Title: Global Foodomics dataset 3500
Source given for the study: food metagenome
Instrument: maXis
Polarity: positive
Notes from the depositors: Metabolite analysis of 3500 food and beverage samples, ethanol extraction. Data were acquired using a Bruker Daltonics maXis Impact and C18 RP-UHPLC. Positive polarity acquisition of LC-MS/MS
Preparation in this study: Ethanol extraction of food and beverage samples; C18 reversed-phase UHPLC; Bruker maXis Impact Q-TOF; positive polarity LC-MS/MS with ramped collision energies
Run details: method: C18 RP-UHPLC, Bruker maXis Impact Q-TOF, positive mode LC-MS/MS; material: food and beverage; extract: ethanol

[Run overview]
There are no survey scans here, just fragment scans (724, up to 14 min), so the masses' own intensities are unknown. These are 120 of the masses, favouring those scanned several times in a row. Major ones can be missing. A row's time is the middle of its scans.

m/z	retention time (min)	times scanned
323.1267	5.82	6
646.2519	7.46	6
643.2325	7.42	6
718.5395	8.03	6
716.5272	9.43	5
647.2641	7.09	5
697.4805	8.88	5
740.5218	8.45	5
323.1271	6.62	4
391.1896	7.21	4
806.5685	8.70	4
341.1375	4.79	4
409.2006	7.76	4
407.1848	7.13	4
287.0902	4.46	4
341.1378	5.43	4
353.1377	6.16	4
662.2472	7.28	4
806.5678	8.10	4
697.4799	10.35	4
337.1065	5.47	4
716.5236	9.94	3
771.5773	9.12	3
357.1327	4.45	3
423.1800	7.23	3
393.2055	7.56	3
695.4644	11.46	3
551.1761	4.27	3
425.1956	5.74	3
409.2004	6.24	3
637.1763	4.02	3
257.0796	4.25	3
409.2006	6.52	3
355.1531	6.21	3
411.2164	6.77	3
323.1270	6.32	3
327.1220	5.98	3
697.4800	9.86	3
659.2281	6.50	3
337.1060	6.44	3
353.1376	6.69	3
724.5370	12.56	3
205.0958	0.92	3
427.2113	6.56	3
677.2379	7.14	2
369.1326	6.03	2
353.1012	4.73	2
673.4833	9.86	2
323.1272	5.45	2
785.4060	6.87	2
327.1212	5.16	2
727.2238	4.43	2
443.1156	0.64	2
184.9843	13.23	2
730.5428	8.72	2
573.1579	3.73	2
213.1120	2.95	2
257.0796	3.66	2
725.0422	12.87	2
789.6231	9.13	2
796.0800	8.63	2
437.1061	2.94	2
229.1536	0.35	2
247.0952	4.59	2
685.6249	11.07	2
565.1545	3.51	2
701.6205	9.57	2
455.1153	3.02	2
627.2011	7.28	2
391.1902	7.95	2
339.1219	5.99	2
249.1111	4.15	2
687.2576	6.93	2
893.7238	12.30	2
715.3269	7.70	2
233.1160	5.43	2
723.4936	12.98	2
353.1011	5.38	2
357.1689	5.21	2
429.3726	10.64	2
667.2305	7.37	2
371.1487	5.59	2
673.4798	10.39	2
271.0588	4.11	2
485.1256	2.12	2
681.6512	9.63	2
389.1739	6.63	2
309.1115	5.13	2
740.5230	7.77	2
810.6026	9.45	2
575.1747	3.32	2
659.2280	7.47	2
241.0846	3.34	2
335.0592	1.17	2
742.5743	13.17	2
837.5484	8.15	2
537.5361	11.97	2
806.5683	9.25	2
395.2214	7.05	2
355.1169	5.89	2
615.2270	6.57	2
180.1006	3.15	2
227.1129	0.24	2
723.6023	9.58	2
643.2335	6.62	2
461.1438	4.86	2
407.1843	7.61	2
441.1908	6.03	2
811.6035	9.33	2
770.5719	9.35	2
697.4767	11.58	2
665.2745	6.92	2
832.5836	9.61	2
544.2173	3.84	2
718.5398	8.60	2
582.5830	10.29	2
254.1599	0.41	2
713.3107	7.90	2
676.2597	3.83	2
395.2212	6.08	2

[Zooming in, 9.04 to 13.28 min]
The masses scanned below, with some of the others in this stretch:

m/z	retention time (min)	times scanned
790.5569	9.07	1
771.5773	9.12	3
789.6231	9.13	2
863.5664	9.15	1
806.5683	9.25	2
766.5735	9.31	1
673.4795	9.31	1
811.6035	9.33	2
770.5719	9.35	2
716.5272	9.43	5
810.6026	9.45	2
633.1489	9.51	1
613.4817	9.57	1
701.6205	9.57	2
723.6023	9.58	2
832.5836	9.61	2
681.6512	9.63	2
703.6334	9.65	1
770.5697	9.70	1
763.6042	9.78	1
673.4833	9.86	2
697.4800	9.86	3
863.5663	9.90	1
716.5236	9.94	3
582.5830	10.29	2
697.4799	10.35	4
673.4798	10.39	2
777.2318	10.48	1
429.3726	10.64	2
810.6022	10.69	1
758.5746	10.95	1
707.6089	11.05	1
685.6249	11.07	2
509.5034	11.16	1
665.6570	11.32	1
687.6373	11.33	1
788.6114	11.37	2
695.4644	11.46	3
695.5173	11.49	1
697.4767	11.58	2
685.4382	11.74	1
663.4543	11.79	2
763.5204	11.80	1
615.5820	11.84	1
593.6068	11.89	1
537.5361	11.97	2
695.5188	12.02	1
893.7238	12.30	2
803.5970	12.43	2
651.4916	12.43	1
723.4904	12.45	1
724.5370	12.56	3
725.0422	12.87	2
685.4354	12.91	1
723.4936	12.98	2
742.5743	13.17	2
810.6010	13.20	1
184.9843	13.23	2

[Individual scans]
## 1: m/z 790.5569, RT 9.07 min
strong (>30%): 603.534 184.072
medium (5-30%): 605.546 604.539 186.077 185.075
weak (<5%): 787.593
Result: Likely formula C42H80NO10P ([M+H]+, ion C42H81NO10P+). This scan alone may not settle the call. Estimated probability 0.71.
Annotated peaks: 605.546 C39H73O4+ loss of C3H8NO6P | 603.534 C39H71O4+ loss of C3H10NO6P | 184.072 C5H15NO4P+

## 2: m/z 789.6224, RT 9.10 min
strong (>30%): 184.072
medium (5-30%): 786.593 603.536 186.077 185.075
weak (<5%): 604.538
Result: Likely the lipid PC 36:1 (C44H86NO8P, [M+H]+). The selected precursor is its M+1 isotope peak. Estimated probability 0.78.

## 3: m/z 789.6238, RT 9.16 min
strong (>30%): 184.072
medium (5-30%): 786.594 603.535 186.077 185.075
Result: Likely the lipid PC 36:1 (C44H86NO8P, [M+H]+). The selected precursor is its M+1 isotope peak. Estimated probability 0.75.

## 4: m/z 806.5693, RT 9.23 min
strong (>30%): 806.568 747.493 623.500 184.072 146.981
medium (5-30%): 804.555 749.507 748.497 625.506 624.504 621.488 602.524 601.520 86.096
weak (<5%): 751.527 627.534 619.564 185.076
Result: Best ion formula, uncertain: C44H82NNaO8P+. Estimated probability 0.74. Likely class: Glycerophospholipids.
Annotated peaks: 806.568 C44H82NNaO8P+ (precursor) | 751.527 C43H76O8P+ | 749.507 C41H75NaO8P+ loss of C3H7N | 747.493 C41H73NaO8P+ loss of C3H9N | 627.534 C41H71O4+ | 146.981 C2H5NaO4P+ | 86.096 C5H12N+

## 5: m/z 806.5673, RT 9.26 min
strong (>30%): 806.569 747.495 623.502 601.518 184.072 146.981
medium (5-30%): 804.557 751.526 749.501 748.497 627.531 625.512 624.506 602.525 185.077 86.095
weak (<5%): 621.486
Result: Ion formula C46H81NO8P+; adduct and structure open. Estimated probability 0.95. Likely class: Glycerophospholipids.
Annotated peaks: 806.569 C46H81NO8P+ (precursor) | 751.526 C43H76O8P+ loss of C3H5N | 747.495 C43H72O8P+ loss of C3H9N | 627.531 C41H71O4+ loss of C5H10NO4P | 623.502 C41H67O4+ loss of C5H14NO4P | 601.518 C39H69O4+ | 184.072 C5H15NO4P+ | 86.095 C5H12N+

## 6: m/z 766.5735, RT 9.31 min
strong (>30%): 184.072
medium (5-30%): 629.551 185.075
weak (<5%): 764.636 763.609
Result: ether phosphatidylcholine; PC O-36:5; C44H80NO7P; [M+H]+.
Annotated peaks: 184.072 C5H15NO4P+

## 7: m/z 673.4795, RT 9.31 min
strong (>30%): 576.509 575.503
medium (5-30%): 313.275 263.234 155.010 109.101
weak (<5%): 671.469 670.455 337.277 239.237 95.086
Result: Likely formula C37H69O8P ([M+H]+, ion C37H70O8P+). Estimated probability 0.98. Likely class: Glycerophospholipids.
Annotated peaks: 575.503 C37H67O4+ loss of H3PO4 | 263.234 C18H31O+ | 239.237 C16H31O+ | 109.101 C8H13+ | 95.086 C7H11+

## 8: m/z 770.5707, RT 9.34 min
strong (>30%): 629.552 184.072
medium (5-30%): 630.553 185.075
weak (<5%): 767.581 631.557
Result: Ion formula C43H81NO8P+; adduct and structure open. Estimated probability 1.00.
Annotated peaks: 630.553 C37H77NO4P+ loss of C6H4O4 | 184.072 C5H15NO4P+

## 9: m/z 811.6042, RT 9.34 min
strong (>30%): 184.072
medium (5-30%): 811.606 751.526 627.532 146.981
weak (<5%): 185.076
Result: Likely the lipid PC 38:4 (C46H84NO8P, [M+H]+). The selected precursor is its M+1 isotope peak. Estimated probability 0.78.

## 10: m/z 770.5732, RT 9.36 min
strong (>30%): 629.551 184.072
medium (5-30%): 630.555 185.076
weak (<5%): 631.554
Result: Ion formula C43H81NO8P+; adduct and structure open. This scan alone may not settle the call. Estimated probability 0.94.
Annotated peaks: 630.555 C37H77NO4P+ loss of C6H4O4 | 184.072 C5H15NO4P+

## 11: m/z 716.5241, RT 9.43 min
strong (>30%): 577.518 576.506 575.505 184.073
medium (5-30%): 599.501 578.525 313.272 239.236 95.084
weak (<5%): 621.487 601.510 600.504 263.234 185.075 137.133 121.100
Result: Best ion formula, uncertain: C39H75NO8P+. This scan alone may not settle the call. Estimated probability 0.82.
Annotated peaks: 577.518 C37H69O4+ loss of C2H6NO4P | 313.272 C19H37O3+ | 263.234 C18H31O+ | 239.236 C16H31O+ | 121.100 C9H13+ | 95.084 C7H11+

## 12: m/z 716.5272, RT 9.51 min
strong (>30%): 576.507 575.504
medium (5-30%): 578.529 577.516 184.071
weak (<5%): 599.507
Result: Ion formula C39H75NO8P+; adduct and structure open.

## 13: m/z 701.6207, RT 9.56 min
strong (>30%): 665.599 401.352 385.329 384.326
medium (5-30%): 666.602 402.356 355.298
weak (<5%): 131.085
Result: Best ion formula, uncertain: C44H81N2O4+. Estimated probability 0.67. Likely class: Fatty Acyls.
Annotated peaks: 401.352 C26H45N2O+ | 384.326 C26H42NO+ | 355.298 C25H39O+ | 131.085 C10H11+
Structure candidates for C44H80N2O4 [M+H]+, most likely first: CCCCCCC(O)CCCCCCCCCCC(=O)NCc1cccc(CNC(=O)CCCCCCCCCCC(O)CCCCCC)c1, p=28% | CCCCCCC(O)CCCCCCCCCCC(=O)NCc1ccc(CNC(=O)CCCCCCCCCCC(O)CCCCCC)cc1, p=17% | CCCCCCCC(O)CCCCCCCCCC(=O)NCc1cccc(CNC(=O)CCCCCCCCCC(O)CCCCCCC)c1, p=3% | something else, p=52%

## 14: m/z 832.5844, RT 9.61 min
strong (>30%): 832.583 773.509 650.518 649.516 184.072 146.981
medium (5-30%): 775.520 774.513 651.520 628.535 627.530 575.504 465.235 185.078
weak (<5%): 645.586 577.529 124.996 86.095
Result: Best ion formula, uncertain: C46H84NNaO8P+. Estimated probability 0.61. Likely class: Glycerophospholipids.
Annotated peaks: 832.583 C46H84NNaO8P+ (precursor) | 775.520 C43H77NaO8P+ loss of C3H7N | 773.509 C43H75NaO8P+ loss of C3H9N | 146.981 C2H5NaO4P+ | 86.095 C5H12N+

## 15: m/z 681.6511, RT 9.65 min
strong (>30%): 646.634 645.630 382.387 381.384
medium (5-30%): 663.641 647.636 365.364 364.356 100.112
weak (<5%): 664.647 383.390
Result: [M+H]+ of C42H84N2O4; a weak lead is CCCCCCC(O)CCCCCCCCCCC(=O)NCCCCCCNC(=O)CCCCCCCCCCC(O)CCCCCC or something close to it. Estimated probability 0.51. Likely class: Fatty Acyls.
Annotated peaks: 663.641 C42H83N2O3+ loss of H2O | 381.384 C24H49N2O+ | 364.356 C24H46NO+ | 100.112 C6H14N+

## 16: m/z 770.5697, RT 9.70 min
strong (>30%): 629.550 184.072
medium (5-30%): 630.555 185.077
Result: Ion formula C43H81NO8P+; adduct and structure open. Estimated probability 1.00. Likely class: Glycerophospholipids.
Annotated peaks: 629.550 C41H73O4+ loss of C2H8NO4P | 184.072 C5H15NO4P+

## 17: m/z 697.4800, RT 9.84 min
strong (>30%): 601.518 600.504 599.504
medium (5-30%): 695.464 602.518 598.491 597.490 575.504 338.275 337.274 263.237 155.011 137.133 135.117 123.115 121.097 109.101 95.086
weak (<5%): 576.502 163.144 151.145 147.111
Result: A weak lead: PA 36:4, C39H69O8P, [M+H]+. Estimated probability 0.50.
Annotated peaks: 601.518 C39H69O4+ loss of HO4P | 599.504 C39H67O4+ loss of H3PO4 | 575.504 C37H67O4+ loss of C2H3O4P | 263.237 C18H31O+ | 123.115 C9H15+ | 109.101 C8H13+ | 95.086 C7H11+

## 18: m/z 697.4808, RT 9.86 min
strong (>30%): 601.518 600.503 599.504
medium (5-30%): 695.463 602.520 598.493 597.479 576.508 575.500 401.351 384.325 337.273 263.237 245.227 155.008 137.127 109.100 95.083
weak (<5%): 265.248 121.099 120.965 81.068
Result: A weak lead: PA 36:4, C39H69O8P, [M+H]+. Estimated probability 0.50.
Annotated peaks: 601.518 C39H69O4+ loss of HO4P | 599.504 C39H67O4+ loss of H3PO4 | 597.479 C39H65O4+ | 575.500 C37H67O4+ loss of C2H3O4P | 337.273 C21H37O3+ | 263.237 C18H31O+ | 155.008 C3H8O5P+ | 121.099 C9H13+ | 109.100 C8H13+ | 81.068 C6H9+

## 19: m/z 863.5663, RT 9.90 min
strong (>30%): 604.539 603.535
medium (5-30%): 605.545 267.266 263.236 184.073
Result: Likely formula C45H83O13P ([M+H]+, ion C45H84O13P+). Estimated probability 0.97. Likely class: Glycerophospholipids.
Annotated peaks: 605.545 C39H73O4+ | 603.535 C39H71O4+ | 267.266 C18H35O+ | 263.236 C18H31O+

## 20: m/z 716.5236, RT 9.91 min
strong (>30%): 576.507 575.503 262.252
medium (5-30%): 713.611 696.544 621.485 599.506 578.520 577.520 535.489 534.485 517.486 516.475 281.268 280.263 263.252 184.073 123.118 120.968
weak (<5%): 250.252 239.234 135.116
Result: Ion formula C39H75NO8P+; adduct and structure open. This scan alone may not settle the call. Estimated probability 0.95.
Annotated peaks: 621.485 C34H70O7P+ loss of C5H5NO | 575.503 C37H67O4+ loss of C2H8NO4P | 534.485 C34H64NO3+ loss of C5H11O5P | 516.475 C34H62NO2+ | 280.263 C18H34NO+ | 262.252 C18H32N+ | 250.252 C17H32N+ | 239.234 C16H31O+ | 135.116 C10H15+ | 120.968 C2H2O4P+

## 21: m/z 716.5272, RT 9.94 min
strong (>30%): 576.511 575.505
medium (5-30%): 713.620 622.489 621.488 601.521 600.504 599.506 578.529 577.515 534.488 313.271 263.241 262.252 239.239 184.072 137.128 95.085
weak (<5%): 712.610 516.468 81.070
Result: Ion formula C39H75NO8P+; adduct and structure open. This scan alone may not settle the call.

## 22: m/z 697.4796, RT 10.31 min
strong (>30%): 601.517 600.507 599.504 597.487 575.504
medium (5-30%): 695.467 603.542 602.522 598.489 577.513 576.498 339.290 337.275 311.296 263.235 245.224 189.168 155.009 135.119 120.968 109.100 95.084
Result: Likely formula C39H69O8P ([M+H]+, ion C39H70O8P+). Estimated probability 0.91. Likely class: Glycerophospholipids. This scan alone may not settle the call.
Annotated peaks: 601.517 C39H69O4+ loss of HO4P | 599.504 C39H67O4+ loss of H3PO4 | 597.487 C39H65O4+ | 577.513 C37H69O4+ loss of C2HO4P | 575.504 C37H67O4+ loss of C2H3O4P | 339.290 C21H39O3+ | 263.235 C18H31O+ | 245.224 C18H29+ | 155.009 C3H8O5P+ | 120.968 C2H2O4P+ | 109.100 C8H13+ | 95.084 C7H11+

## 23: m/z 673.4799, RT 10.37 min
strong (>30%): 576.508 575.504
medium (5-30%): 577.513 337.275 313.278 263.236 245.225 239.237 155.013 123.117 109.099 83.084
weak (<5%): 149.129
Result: Ion formula C37H70O8P+; adduct and structure open.

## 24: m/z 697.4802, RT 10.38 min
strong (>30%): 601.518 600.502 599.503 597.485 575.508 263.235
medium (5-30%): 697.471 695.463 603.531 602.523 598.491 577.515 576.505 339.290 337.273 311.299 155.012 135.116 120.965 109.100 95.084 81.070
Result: A weak lead: PA 36:4, C39H69O8P, [M+H]+. Estimated probability 0.59.
Annotated peaks: 697.471 C39H70O8P+ (precursor) | 601.518 C39H69O4+ loss of HO4P | 599.503 C39H67O4+ loss of H3PO4 | 597.485 C39H65O4+ | 577.515 C37H69O4+ loss of C2HO4P | 337.273 C21H37O3+ | 263.235 C18H31O+ | 135.116 C10H15+ | 109.100 C8H13+ | 95.084 C7H11+ | 81.070 C6H9+

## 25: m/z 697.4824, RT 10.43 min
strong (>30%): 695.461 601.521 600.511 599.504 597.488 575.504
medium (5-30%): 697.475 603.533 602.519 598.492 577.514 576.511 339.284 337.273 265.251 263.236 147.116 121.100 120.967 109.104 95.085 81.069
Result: Best ion formula, uncertain: C39H70O8P+.

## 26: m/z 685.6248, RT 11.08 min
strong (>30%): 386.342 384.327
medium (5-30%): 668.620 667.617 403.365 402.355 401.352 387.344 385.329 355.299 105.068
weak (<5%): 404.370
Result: Best ion formula, uncertain: C44H81N2O3+.

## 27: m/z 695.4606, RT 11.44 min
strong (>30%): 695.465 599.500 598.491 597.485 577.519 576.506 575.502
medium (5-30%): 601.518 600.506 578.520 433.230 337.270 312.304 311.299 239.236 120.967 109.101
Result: Likely formula C37H69O8P ([M+Na]+, ion C37H69NaO8P+). Estimated probability 0.93. Likely class: Glycerophospholipids.
Annotated peaks: 695.465 C37H69NaO8P+ (precursor) | 599.500 C37H68NaO4+ loss of HO4P | 597.485 C37H66NaO4+ loss of H3PO4 | 575.502 C35H68NaO4+ loss of C2HO4P | 239.236 C16H31O+ | 120.967 C2H2O4P+ | 109.101 C8H13+

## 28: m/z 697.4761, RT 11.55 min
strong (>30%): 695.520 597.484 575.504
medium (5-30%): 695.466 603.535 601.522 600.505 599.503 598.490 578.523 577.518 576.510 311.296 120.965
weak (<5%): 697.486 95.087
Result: Ion formula C39H70O8P+; adduct and structure open. This scan alone may not settle the call.

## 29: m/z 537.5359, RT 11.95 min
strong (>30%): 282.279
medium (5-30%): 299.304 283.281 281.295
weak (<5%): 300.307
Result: [M+H]+ of C34H68N2O2; a weak lead is N-[2-(hexadecanoylamino)ethyl]hexadecanamide, CCCCCCCCCCCCCCCC(=O)NCCNC(=O)CCCCCCCCCCCCCCC or something close to it. Estimated probability 0.68. Likely class: Fatty Acyls.
Annotated peaks: 299.304 C18H39N2O+ | 282.279 C18H36NO+ | 281.295 C18H37N2+

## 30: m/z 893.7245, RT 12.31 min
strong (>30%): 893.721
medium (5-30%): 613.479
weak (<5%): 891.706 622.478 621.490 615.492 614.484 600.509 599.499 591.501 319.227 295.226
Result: Likely formula C55H98O7 ([M+Na]+, ion C55H98NaO7+). Estimated probability 0.84. Likely class: Glycerolipids. This scan alone may not settle the call.
Annotated peaks: 893.721 C55H98NaO7+ (precursor) | 319.227 C20H31O3+ | 295.226 C18H31O3+

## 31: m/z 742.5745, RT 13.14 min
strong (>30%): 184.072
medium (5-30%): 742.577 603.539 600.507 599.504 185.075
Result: Level 3: PC O-34:3 | C42H80NO7P | [M+H]+.
Annotated peaks: 742.577 C42H81NO7P+ (precursor) | 603.539 C36H76O4P+ loss of C6H5NO3 | 599.504 C39H67O4+ | 184.072 C5H15NO4P+

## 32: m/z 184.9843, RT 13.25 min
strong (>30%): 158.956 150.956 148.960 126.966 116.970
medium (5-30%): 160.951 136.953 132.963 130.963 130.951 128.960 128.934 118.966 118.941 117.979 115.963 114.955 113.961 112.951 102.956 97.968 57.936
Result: Likely inorganic or metal-containing ion. Estimated probability 0.80.

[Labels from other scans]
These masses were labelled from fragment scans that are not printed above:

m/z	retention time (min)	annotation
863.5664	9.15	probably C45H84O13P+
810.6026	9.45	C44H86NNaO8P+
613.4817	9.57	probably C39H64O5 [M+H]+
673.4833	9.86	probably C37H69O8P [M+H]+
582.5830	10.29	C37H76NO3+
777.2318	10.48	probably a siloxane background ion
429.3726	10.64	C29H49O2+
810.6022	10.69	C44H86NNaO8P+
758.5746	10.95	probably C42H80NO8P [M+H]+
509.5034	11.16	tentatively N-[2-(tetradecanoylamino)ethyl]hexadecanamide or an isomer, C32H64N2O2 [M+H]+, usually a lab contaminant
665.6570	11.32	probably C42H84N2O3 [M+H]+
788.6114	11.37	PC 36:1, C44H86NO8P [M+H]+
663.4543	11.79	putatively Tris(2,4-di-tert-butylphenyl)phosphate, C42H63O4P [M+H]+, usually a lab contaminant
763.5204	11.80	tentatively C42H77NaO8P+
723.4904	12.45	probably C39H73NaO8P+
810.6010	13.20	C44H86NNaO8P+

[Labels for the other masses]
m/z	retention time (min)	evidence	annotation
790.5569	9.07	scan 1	probably C42H80NO10P [M+H]+
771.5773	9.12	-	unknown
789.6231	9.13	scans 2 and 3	perhaps an isotope peak of C44H87NO8P+
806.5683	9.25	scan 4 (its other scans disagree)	tentatively C44H82NNaO8P+
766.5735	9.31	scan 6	PC O-36:5, C44H80NO7P [M+H]+
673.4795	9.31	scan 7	probably C37H69O8P [M+H]+
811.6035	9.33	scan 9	perhaps an isotope peak of C46H85NO8P+
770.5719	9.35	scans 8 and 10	C43H81NO8P+
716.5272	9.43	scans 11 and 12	tentatively C39H75NO8P+
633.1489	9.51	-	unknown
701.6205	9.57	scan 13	tentatively C44H81N2O4+
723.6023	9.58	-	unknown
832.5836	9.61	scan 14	tentatively C46H84NNaO8P+
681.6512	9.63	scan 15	tentatively CCCCCCC(O)CCCCCCCCCCC(=O)NCCCCCCNC(=O)CCCCCCCCCCC(O)CCCCCC or an isomer, C42H84N2O4 [M+H]+, usually a lab contaminant
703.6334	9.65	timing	probably [M+Na]+ of the molecule that gives 681.6512 (C42H84N2O4), usually a lab contaminant
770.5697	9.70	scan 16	C43H81NO8P+
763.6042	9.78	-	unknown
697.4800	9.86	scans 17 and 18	tentatively PA 36:4, C39H69O8P [M+H]+
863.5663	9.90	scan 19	probably C45H83O13P [M+H]+
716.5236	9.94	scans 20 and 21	probably C39H75NO8P+
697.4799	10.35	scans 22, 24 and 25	tentatively PA 36:4, C39H69O8P [M+H]+
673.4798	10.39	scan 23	probably C37H70O8P+
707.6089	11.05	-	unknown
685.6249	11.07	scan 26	tentatively C44H81N2O3+
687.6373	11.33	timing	probably [M+Na]+ of the molecule that gives 665.6570 (C42H84N2O3)
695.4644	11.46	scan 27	probably C37H69O8P [M+Na]+
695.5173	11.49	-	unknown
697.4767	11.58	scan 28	probably C39H70O8P+
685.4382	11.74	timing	probably [M+Na]+ of the molecule that gives 663.4543 (putatively Tris(2,4-di-tert-butylphenyl)phosphate), usually a lab contaminant
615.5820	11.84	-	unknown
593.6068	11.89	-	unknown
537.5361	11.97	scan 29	tentatively N-[2-(hexadecanoylamino)ethyl]hexadecanamide or an isomer, C34H68N2O2 [M+H]+, usually a lab contaminant
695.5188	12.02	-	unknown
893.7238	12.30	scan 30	probably C55H98O7 [M+Na]+
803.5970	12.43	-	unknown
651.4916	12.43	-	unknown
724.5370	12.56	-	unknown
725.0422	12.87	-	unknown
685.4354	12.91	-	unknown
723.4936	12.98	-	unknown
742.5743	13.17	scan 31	PC O-34:3, C42H80NO7P [M+H]+
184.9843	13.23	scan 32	probably an inorganic or metal-containing ion

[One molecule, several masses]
- At 9.63 min, 2 masses probably come from one molecule, tentatively CCCCCCC(O)CCCCCCCCCCC(=O)NCCCCCCNC(=O)CCCCCCCCCCC(O)CCCCCC or an isomer (C42H84N2O4), usually a lab contaminant: 681.6512 [M+H]+ and 703.6334 [M+Na]+.
- At 11.32 min, 2 masses probably come from one molecule, C42H84N2O3: 665.6570 [M+H]+ and 687.6373 [M+Na]+.
- At 11.79 min, 2 masses probably come from one molecule, putatively Tris(2,4-di-tert-butylphenyl)phosphate (C42H63O4P), usually a lab contaminant: 663.4543 [M+H]+ and 685.4382 [M+Na]+.